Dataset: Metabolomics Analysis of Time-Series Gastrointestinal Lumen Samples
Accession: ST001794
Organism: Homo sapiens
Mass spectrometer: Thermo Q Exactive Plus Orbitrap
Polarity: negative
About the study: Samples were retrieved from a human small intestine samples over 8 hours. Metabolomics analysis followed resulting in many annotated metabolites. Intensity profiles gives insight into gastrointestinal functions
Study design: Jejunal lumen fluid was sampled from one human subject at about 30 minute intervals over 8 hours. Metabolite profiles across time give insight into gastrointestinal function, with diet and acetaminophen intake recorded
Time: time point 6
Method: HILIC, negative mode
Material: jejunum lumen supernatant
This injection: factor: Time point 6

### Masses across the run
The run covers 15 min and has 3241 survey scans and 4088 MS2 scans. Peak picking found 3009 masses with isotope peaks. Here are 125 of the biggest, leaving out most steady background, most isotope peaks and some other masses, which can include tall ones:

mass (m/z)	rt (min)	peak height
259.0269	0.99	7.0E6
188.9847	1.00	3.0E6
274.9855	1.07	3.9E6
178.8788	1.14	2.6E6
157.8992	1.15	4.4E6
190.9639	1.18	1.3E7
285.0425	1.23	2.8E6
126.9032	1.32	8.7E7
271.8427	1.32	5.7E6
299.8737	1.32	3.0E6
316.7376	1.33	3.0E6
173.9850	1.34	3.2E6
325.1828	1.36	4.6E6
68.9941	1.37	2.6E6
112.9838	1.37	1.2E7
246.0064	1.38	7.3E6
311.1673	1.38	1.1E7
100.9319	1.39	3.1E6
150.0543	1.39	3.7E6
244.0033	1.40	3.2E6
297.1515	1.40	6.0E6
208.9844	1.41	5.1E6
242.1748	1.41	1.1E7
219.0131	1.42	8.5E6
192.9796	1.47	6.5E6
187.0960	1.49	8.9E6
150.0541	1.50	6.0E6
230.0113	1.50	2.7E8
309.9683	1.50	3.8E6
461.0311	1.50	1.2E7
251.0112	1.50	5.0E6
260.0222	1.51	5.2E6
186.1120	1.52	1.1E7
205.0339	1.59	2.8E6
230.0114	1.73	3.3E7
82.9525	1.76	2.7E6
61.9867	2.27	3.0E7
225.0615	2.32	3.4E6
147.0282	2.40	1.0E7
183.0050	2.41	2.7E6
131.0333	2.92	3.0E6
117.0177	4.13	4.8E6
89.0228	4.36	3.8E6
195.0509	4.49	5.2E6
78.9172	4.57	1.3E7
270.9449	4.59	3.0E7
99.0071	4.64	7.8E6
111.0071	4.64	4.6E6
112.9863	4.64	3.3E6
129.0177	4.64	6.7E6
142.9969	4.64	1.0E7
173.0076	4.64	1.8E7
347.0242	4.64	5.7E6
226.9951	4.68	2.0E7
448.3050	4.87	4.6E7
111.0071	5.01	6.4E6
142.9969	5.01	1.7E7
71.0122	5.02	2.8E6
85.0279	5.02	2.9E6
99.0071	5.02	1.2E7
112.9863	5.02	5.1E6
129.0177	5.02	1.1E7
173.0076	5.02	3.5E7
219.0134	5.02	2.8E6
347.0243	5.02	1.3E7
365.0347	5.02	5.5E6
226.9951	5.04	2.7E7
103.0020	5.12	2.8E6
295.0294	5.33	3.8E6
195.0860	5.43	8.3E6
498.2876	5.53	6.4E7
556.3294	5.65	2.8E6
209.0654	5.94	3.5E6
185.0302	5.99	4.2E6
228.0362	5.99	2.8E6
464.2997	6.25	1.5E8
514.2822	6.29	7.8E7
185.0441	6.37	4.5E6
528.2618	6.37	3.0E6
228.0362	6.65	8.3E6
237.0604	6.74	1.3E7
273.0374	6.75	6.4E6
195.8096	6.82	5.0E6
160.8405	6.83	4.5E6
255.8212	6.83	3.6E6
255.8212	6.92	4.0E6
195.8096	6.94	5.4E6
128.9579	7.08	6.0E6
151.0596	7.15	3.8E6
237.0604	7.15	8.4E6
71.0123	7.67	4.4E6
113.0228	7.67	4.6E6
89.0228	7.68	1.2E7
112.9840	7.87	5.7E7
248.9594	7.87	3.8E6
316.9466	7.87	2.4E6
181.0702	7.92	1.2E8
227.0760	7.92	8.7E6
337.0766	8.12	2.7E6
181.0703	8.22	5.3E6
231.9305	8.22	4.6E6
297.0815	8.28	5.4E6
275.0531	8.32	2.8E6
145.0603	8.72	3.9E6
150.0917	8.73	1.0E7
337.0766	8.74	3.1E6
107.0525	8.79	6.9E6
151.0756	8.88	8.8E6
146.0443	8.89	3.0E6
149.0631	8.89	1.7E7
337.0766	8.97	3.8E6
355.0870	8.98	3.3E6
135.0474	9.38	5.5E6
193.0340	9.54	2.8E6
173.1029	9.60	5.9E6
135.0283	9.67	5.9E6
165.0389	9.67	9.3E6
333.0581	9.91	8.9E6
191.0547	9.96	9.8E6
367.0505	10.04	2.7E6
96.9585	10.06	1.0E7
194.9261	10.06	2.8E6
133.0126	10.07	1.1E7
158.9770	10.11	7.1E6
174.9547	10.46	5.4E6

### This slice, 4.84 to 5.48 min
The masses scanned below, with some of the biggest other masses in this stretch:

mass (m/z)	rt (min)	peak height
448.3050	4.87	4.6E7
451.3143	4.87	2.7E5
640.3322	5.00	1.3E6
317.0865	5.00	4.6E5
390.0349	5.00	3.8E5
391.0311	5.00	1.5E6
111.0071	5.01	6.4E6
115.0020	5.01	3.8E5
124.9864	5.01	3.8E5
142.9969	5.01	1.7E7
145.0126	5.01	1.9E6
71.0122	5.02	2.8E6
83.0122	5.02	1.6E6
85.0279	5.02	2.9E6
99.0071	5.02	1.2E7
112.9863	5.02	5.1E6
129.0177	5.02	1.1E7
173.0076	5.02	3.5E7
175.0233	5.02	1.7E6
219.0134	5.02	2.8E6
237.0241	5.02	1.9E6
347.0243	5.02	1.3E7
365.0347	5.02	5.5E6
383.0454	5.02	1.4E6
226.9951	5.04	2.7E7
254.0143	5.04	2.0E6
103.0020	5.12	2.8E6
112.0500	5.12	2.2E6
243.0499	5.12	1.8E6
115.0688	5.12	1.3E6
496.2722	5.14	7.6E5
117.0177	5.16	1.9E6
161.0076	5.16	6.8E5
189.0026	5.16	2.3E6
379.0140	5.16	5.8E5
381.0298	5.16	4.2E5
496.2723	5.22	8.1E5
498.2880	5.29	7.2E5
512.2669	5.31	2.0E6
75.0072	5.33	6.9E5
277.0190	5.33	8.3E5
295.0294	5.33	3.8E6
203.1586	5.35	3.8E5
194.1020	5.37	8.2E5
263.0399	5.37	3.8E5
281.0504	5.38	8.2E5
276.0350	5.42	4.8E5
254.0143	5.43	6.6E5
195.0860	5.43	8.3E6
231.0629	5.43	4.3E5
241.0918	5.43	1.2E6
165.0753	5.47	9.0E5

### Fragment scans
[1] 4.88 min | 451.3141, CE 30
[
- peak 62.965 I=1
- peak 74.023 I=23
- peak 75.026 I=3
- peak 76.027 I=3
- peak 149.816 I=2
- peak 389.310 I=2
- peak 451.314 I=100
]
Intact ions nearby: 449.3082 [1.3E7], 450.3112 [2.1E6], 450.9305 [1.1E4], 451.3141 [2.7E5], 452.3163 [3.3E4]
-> Low-mass fragments fit 74.023 C2H4NO2-. Often a marker: 74.023 (glycinate); isomers are possible. Ranked ion formulas (unconfirmed): C25H43N2O5-, score 0.20. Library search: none.

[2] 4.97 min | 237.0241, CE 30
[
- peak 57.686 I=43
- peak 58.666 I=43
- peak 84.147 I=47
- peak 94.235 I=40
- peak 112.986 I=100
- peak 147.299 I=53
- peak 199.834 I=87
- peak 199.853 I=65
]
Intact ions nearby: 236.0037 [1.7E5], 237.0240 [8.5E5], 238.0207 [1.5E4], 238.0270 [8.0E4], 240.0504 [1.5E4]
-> Best ion formula, uncertain: C7H9O9-. Another ion of the same compound would help confirm this. Some main peaks are unassigned, so the spectrum may be mixed.

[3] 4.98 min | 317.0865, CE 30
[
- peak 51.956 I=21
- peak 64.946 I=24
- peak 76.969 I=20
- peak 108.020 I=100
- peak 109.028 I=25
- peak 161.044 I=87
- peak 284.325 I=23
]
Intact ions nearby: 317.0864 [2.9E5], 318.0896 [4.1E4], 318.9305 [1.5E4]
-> Composition C13H17O9-; not identified further. (p = 1.00).
Fragment ions:
m/z 109.028 C6H5O2-
m/z 161.044 C6H9O5-

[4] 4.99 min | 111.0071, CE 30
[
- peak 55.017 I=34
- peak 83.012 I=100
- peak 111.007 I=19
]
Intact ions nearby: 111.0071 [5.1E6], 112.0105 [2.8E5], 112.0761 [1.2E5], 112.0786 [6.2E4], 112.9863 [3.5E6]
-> C5H3O3-; most likely C5H4O3 as [M-H]-. No structure assigned. This scan alone may not settle the call. (p = 0.79).
Candidates for C5H4O3 [M-H]-, with the chance of each:
3-hydroxy-2H-pyran-2-one, O=c1occcc1O, p=0.26
3-Hydroxy-4H-pyran-4-one, O=c1ccocc1O, p=0.04
something else, p=0.70
Fragment ions:
m/z 55.017 C3H3O- (C2O2 lost)
m/z 83.012 C4H3O2- (CO lost)
m/z 111.007 precursor

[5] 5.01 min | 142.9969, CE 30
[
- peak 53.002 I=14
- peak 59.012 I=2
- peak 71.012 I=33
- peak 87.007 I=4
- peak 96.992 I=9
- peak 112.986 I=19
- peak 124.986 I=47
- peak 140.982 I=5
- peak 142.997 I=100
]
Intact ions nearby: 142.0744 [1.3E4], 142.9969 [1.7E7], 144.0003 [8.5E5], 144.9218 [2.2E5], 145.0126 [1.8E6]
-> Composition C5H3O5-; not identified further. (p = 1.00).
Fragment ions:
m/z 53.002 C3HO- (C2H2O4 lost)
m/z 59.012 C2H3O2- (C3O3 lost)
m/z 71.012 C3H3O2- (C2O3 lost)
m/z 87.007 C3H3O3- (C2O2 lost)
m/z 96.992 C4HO3- (CH2O2 lost)
m/z 112.986 C4HO4- (CH2O lost)
m/z 142.997 precursor

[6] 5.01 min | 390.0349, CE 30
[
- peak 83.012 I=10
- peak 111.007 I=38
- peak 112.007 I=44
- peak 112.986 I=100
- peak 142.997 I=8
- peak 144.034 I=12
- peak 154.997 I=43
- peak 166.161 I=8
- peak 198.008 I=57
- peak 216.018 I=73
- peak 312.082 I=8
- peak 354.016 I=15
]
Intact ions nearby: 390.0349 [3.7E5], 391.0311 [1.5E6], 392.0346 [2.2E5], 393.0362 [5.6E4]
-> Low-mass fragments fit 142.997 C5H3O5-. Ranked ion formulas (unconfirmed): C18H13ClNO7-, score 0.25; C17H13NO8P-, score 0.21. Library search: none.

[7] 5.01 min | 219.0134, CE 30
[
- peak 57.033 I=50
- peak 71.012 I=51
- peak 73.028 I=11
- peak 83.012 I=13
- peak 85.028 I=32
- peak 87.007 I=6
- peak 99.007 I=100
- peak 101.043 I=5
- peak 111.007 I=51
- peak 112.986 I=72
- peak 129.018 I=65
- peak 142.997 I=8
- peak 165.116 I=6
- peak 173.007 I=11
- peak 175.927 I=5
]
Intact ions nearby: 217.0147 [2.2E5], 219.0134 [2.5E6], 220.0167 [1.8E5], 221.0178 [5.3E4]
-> Composition C7H7O8-; not identified further. (p = 0.99).
Fragment ions:
m/z 57.033 C3H5O-
m/z 71.012 C3H3O2-
m/z 73.028 C3H5O2-
m/z 83.012 C4H3O2-
m/z 85.028 C4H5O2-
m/z 87.007 C3H3O3-
m/z 99.007 C4H3O3-
m/z 111.007 C5H3O3-
m/z 112.986 C4HO4-
m/z 129.018 C5H5O4- (C2H2O4 lost)
m/z 142.997 C5H3O5- (C2H4O3 lost)
m/z 173.007 C6H5O6- (CH2O2 lost)

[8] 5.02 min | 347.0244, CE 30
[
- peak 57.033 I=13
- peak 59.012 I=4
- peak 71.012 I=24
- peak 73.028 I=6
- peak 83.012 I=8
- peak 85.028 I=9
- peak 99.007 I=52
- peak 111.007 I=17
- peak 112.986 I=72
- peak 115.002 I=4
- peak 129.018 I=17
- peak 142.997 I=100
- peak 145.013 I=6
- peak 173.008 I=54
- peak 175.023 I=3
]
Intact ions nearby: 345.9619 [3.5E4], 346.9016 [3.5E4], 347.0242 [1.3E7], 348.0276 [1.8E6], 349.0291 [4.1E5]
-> Elutes with scan 7, and together they fit one molecule, C6H6O6, as [M+HCOO]- there and [2M-H]- here. That would make the ion C12H11O12-.
Fragment ions:
m/z 57.033 C3H5O-
m/z 71.012 C3H3O2-
m/z 73.028 C3H5O2-
m/z 83.012 C4H3O2-
m/z 85.028 C4H5O2-
m/z 99.007 C4H3O3-
m/z 111.007 C5H3O3-
m/z 112.986 C4HO4-
m/z 115.002 C4H3O4-
m/z 129.018 C5H5O4-
m/z 142.997 C5H3O5-
m/z 145.013 C5H5O5-
m/z 173.008 C6H5O6-

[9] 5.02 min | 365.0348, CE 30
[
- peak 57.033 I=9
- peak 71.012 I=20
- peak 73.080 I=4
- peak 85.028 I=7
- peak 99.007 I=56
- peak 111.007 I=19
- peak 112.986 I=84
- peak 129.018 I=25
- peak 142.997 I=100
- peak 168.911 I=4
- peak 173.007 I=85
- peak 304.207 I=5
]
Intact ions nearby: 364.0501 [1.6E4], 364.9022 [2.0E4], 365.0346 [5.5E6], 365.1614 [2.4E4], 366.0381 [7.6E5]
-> Composition C12H13O13-; not identified further. Another ion of the same compound would help confirm this. (p = 0.97).
Fragment ions:
m/z 57.033 C3H5O-
m/z 71.012 C3H3O2-
m/z 85.028 C4H5O2-
m/z 99.007 C4H3O3-
m/z 111.007 C5H3O3-
m/z 112.986 C4HO4-
m/z 129.018 C5H5O4-
m/z 142.997 C5H3O5-
m/z 173.007 C6H5O6-

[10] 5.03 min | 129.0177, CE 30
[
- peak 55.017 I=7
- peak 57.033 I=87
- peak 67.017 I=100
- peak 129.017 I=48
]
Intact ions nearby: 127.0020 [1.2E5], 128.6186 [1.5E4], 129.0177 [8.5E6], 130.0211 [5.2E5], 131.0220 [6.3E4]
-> Appears at about the same time as scan 9, whose fragments include this mass, so it may be a piece formed before the scan. Without that clue: Composition C5H5O4-; not identified further. (p = 1.00).
Fragment ions:
m/z 55.017 C3H3O- (C2H2O3 lost)
m/z 57.033 C3H5O- (C2O3 lost)
m/z 67.017 C4H3O- (CH2O3 lost)
m/z 129.017 precursor

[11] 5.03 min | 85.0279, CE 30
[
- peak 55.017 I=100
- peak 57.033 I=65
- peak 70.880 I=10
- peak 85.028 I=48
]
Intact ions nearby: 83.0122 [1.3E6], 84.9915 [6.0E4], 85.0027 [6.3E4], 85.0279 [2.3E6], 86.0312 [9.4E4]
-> Elutes with scan 7, which has this ion among its fragments, so it may be a piece formed before the scan. From this scan alone: C4H5O2-; most likely C4H6O2 as [M-H]-. No structure assigned. This scan alone may not settle the call. (p = 0.92).
Candidates for C4H6O2 [M-H]-, with the chance of each:
Methacrylic acid, C=C(C)C(=O)O, p=0.31
1,4-Butynediol, OCC#CCO, p=0.15
Crotonic acid, CC=CC(=O)O, p=0.11
buta-2,3-diene-1,2-diol, C=C=C(O)CO, p=0.06
Cyclopropane carboxylic acid, O=C(O)C1CC1, p=0.04
something else, p=0.33
Fragment ions:
m/z 55.017 C3H3O- (CH2O lost)
m/z 57.033 C3H5O- (CO lost)
m/z 85.028 precursor

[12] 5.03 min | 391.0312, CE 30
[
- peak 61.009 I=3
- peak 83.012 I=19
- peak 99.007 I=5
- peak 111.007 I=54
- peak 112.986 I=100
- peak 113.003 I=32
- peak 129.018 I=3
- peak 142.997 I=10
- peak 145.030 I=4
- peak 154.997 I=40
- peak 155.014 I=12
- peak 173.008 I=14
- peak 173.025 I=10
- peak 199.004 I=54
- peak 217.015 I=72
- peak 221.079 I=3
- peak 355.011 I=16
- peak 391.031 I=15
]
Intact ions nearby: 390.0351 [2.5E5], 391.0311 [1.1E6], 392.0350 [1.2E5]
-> Neutral losses: 2 H2O to 355.011. Low-mass fragments fit 142.997 C5H3O5-. Formula: undetermined. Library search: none.

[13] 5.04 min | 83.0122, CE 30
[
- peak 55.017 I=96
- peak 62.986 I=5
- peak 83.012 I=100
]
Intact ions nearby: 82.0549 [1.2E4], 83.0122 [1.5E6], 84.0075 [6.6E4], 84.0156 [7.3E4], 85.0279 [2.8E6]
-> Appears at about the same time as scan 4, which has this ion among its fragments, so it may be a piece broken off in the ion source. Without that clue: Composition C4H3O2-; not identified further. May be an in-source fragment. (p = 0.90).
Fragment ions:
m/z 55.017 C3H3O- (CO lost)
m/z 83.012 precursor

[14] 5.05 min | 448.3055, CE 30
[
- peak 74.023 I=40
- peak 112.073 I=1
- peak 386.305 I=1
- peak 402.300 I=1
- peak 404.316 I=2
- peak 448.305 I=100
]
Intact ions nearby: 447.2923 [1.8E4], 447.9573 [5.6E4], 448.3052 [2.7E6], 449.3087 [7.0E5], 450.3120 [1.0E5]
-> Composition C26H42NO5-; not identified further. (p = 1.00).
Fragment ions:
m/z 74.023 C2H4NO2-
m/z 404.316 C25H42NO3- (CO2 lost)
m/z 448.305 precursor

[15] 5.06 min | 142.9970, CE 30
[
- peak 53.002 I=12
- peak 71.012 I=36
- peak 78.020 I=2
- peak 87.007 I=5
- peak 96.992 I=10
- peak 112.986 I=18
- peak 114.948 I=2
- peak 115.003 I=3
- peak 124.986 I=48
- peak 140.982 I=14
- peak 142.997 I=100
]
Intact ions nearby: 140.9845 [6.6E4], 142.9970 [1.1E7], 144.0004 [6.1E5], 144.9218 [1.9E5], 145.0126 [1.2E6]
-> Composition C5H3O5-; not identified further. (p = 1.00).
Fragment ions:
m/z 53.002 C3HO- (C2H2O4 lost)
m/z 71.012 C3H3O2- (C2O3 lost)
m/z 87.007 C3H3O3- (C2O2 lost)
m/z 96.992 C4HO3- (CH2O2 lost)
m/z 112.986 C4HO4- (CH2O lost)
m/z 115.003 C4H3O4- (CO lost)
m/z 142.997 precursor

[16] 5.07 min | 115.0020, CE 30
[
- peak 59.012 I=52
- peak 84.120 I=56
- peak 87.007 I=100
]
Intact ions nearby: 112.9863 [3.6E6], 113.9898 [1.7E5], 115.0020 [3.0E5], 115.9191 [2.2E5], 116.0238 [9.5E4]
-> Best ion formula, uncertain: C4H3O4-. (p = 0.66).
Fragment ions:
m/z 59.012 C2H3O2- (C2O2 lost)
m/z 87.007 C3H3O3- (CO lost)

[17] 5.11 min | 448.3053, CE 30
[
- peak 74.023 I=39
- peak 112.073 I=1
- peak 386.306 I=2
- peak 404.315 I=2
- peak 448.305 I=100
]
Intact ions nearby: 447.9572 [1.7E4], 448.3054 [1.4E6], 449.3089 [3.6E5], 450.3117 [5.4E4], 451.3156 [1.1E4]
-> Composition C26H42NO5-; not identified further. (p = 1.00). Class: Steroids and steroid derivatives.
Fragment ions:
m/z 74.023 C2H4NO2-
m/z 386.306 C25H40NO2- (CH2O3 lost)
m/z 404.315 C25H42NO3- (CO2 lost)
m/z 448.305 precursor

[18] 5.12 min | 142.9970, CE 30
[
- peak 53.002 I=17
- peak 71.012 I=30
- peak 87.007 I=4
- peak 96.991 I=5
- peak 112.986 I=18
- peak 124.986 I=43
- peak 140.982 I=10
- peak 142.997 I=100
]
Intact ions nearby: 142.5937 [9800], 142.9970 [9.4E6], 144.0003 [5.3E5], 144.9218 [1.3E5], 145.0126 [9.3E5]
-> Composition C5H3O5-; not identified further. (p = 0.91).
Fragment ions:
m/z 53.002 C3HO- (C2H2O4 lost)
m/z 71.012 C3H3O2- (C2O3 lost)
m/z 87.007 C3H3O3- (C2O2 lost)
m/z 96.991 C4HO3- (CH2O2 lost)
m/z 112.986 C4HO4- (CH2O lost)
m/z 142.997 precursor

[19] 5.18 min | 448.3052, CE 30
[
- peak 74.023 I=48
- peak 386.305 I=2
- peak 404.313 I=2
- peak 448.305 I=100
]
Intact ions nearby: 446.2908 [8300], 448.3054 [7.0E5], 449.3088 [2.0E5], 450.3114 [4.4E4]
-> Composition C26H42NO5-; not identified further. (p = 1.00).
Fragment ions:
m/z 74.023 C2H4NO2-
m/z 386.305 C25H40NO2- (CH2O3 lost)
m/z 448.305 precursor

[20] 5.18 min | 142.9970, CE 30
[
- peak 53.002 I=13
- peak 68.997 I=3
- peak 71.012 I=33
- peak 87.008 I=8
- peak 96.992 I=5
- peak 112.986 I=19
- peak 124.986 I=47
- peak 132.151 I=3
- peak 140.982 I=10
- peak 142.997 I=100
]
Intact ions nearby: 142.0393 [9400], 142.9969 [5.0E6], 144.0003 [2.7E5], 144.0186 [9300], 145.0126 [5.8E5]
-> Composition C5H3O5-; not identified further. (p = 1.00).
Fragment ions:
m/z 53.002 C3HO- (C2H2O4 lost)
m/z 68.997 C3HO2- (C2H2O3 lost)
m/z 71.012 C3H3O2- (C2O3 lost)
m/z 87.008 C3H3O3- (C2O2 lost)
m/z 96.992 C4HO3- (CH2O2 lost)
m/z 112.986 C4HO4- (CH2O lost)
m/z 142.997 precursor

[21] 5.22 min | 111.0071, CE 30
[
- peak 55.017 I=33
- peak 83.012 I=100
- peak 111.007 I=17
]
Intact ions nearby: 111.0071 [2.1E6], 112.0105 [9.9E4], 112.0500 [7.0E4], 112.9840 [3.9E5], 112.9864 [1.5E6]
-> Comes out with scan 9, which has this ion among its fragments, so it may be a piece formed before the scan. Without that clue: C5H3O3-; most likely C5H4O3 as [M-H]-. No structure assigned. (p = 0.91).
Candidates for C5H4O3 [M-H]-, with the chance of each:
3-hydroxy-2H-pyran-2-one, O=c1occcc1O, p=0.08
3-Hydroxy-4H-pyran-4-one, O=c1ccocc1O, p=0.07
something else, p=0.85
Fragment ions:
m/z 55.017 C3H3O- (C2O2 lost)
m/z 83.012 C4H3O2- (CO lost)
m/z 111.007 precursor

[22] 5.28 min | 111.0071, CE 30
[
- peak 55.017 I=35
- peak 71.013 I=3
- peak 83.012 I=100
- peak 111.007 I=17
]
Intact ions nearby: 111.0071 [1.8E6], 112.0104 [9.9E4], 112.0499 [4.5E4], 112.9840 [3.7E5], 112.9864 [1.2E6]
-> This mass peaks at the same time as that of scan 9, whose fragments include this mass, so it may be a piece broken off in the ion source. Without that clue: C5H3O3-; most likely C5H4O3 as [M-H]-. No structure assigned. This scan alone may not settle the call. (p = 0.85).
Candidates for C5H4O3 [M-H]-, with the chance of each:
3-hydroxy-2H-pyran-2-one, O=c1occcc1O, p=0.14
3-Hydroxy-4H-pyran-4-one, O=c1ccocc1O, p=0.06
something else, p=0.80
Fragment ions:
m/z 55.017 C3H3O- (C2O2 lost)
m/z 83.012 C4H3O2- (CO lost)
m/z 111.007 precursor

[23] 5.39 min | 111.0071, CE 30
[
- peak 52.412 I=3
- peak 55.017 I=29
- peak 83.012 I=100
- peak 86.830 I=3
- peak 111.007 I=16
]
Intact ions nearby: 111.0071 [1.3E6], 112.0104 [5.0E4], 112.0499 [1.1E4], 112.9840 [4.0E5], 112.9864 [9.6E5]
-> This mass peaks at the same time as that of scan 9, which has this ion among its fragments, so it may be a piece broken off in the ion source. From this scan alone: C5H3O3-; most likely C5H4O3 as [M-H]-. No structure assigned. This scan alone may not settle the call. (p = 0.75).
Candidates for C5H4O3 [M-H]-, with the chance of each:
3-hydroxy-2H-pyran-2-one, O=c1occcc1O, p=0.26
3-Hydroxy-4H-pyran-4-one, O=c1ccocc1O, p=0.04
something else, p=0.70
Fragment ions:
m/z 55.017 C3H3O- (C2O2 lost)
m/z 83.012 C4H3O2- (CO lost)
m/z 111.007 precursor

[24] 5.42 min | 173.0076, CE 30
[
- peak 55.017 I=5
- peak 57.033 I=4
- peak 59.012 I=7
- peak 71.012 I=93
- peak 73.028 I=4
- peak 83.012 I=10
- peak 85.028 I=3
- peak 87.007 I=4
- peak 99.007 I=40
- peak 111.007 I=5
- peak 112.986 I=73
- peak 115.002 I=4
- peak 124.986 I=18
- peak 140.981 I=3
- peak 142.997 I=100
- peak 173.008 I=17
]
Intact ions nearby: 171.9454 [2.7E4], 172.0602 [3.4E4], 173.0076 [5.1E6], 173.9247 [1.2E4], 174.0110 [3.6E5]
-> This mass peaks at the same time as that of scan 7, and together they fit one molecule, C6H6O6, as [M+HCOO]- there and [M-H]- here. Putatively Dehydroascorbic acid (C6H6O6, [M-H]-): O=C1OC(C(O)CO)C(=O)C1=O.
Fragment ions:
m/z 55.017 C3H3O-
m/z 57.033 C3H5O-
m/z 59.012 C2H3O2- acetate or sugar cross-ring ion
m/z 71.012 C3H3O2-
m/z 73.028 C3H5O2- (C3O4 lost)
m/z 83.012 C4H3O2- (C2H2O4 lost)
m/z 85.028 C4H5O2- (C2O4 lost)
m/z 87.007 C3H3O3- (C3H2O3 lost)
m/z 99.007 C4H3O3- (C2H2O3 lost)
m/z 111.007 C5H3O3- (CH2O3 lost)
m/z 112.986 C4HO4- from *C1OC(=O)C(=O)C1=O
m/z 115.002 C4H3O4- (C2H2O2 lost)
m/z 142.997 C5H3O5- (CH2O lost)
m/z 173.008 precursor

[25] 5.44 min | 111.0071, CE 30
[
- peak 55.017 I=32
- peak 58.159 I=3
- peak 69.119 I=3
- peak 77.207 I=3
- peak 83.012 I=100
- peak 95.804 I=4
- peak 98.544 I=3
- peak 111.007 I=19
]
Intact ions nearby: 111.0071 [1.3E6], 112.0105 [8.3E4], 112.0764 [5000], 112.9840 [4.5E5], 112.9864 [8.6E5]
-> This mass peaks at the same time as that of scan 9, which has this ion among its fragments, so it may be a piece formed before the scan. From this scan alone: C5H3O3-; most likely C5H4O3 as [M-H]-. No structure assigned. This scan alone may not settle the call. (p = 0.71).
Candidates for C5H4O3 [M-H]-, with the chance of each:
3-hydroxy-2H-pyran-2-one, O=c1occcc1O, p=0.26
3-Hydroxy-4H-pyran-4-one, O=c1ccocc1O, p=0.04
something else, p=0.70
Fragment ions:
m/z 55.017 C3H3O- (C2O2 lost)
m/z 83.012 C4H3O2- (CO lost)
m/z 111.007 precursor

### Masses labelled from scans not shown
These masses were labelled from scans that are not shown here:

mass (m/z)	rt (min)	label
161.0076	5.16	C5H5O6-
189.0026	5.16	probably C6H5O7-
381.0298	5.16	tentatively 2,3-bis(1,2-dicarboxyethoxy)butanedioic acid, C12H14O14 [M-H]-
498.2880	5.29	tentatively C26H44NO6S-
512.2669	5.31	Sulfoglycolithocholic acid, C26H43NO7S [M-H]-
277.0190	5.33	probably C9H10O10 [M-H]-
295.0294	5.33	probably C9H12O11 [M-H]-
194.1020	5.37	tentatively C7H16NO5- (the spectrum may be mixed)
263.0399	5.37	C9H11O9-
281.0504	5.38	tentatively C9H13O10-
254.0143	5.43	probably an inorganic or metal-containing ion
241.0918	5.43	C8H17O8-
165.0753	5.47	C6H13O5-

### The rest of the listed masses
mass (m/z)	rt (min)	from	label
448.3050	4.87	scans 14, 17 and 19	C26H42NO5-
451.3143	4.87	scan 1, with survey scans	probably an isotope peak of 448.3050
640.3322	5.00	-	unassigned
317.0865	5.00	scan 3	C13H17O9-
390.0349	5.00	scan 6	unassigned
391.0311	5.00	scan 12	unassigned
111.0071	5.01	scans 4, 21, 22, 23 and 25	probably C5H4O3 [M-H]-
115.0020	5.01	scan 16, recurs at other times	tentatively C4H3O4- (perhaps background, or a peak's tail)
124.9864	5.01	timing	probably an in-source fragment of the molecule that gives 173.0076 (putatively Dehydroascorbic acid)
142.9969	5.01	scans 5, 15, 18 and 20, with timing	C5H3O5-, probably an in-source fragment of the molecule that gives 173.0076 (putatively Dehydroascorbic acid)
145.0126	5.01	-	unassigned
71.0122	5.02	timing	probably an in-source fragment of the molecule that gives 173.0076 (putatively Dehydroascorbic acid)
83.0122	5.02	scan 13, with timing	C4H3O2-, probably an in-source fragment of the molecule that gives 173.0076 (putatively Dehydroascorbic acid)
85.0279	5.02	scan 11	probably C4H6O2 [M-H]-
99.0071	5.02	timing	probably an in-source fragment of the molecule that gives 173.0076 (putatively Dehydroascorbic acid)
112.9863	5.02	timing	probably an in-source fragment of the molecule that gives 173.0076 (putatively Dehydroascorbic acid)
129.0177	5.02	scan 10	C5H5O4-
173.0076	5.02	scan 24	putatively Dehydroascorbic acid, C6H6O6 [M-H]-
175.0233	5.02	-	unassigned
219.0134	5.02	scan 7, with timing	probably [M+HCOO]- of the molecule that gives 173.0076 (putatively Dehydroascorbic acid)
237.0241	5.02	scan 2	tentatively C7H9O9- (the spectrum may be mixed), which with 226.9951 and 254.0143 fits [M+HCOO]- of C6H8O7
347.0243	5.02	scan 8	C12H11O12-
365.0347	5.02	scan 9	probably C12H13O13-
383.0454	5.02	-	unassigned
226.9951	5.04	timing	probably [M+Cl]- of the molecule that gives 237.0241 (tentatively C6H8O7)
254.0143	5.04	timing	probably [M+NO3]- of the molecule that gives 237.0241 (tentatively C6H8O7)
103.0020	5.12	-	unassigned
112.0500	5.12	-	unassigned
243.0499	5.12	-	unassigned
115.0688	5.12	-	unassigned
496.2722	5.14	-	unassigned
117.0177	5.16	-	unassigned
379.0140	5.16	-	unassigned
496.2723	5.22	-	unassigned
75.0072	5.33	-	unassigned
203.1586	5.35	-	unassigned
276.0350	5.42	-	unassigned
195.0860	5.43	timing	probably [M-H]- of the molecule that gives 241.0918 (C7H16O6)
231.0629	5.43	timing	probably [M+Cl]- of the molecule that gives 241.0918 (C7H16O6)

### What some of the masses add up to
- At 5.02 min, 8 masses probably come from one molecule, putatively Dehydroascorbic acid (C6H6O6): 173.0076 [M-H]-, 219.0134 [M+HCOO]-, 71.0122 fragment, 83.0122 fragment, 99.0071 fragment, 112.9863 fragment, 124.9864 fragment and 142.9969 fragment.
- At 5.02 min, 3 masses probably come from one molecule, C6H8O7: 237.0241 [M+HCOO]-, 226.9951 [M+Cl]- and 254.0143 [M+NO3]-.
- At 5.43 min, 3 masses probably come from one molecule, C7H16O6: 241.0918 [M+HCOO]-, 195.0860 [M-H]- and 231.0629 [M+Cl]-.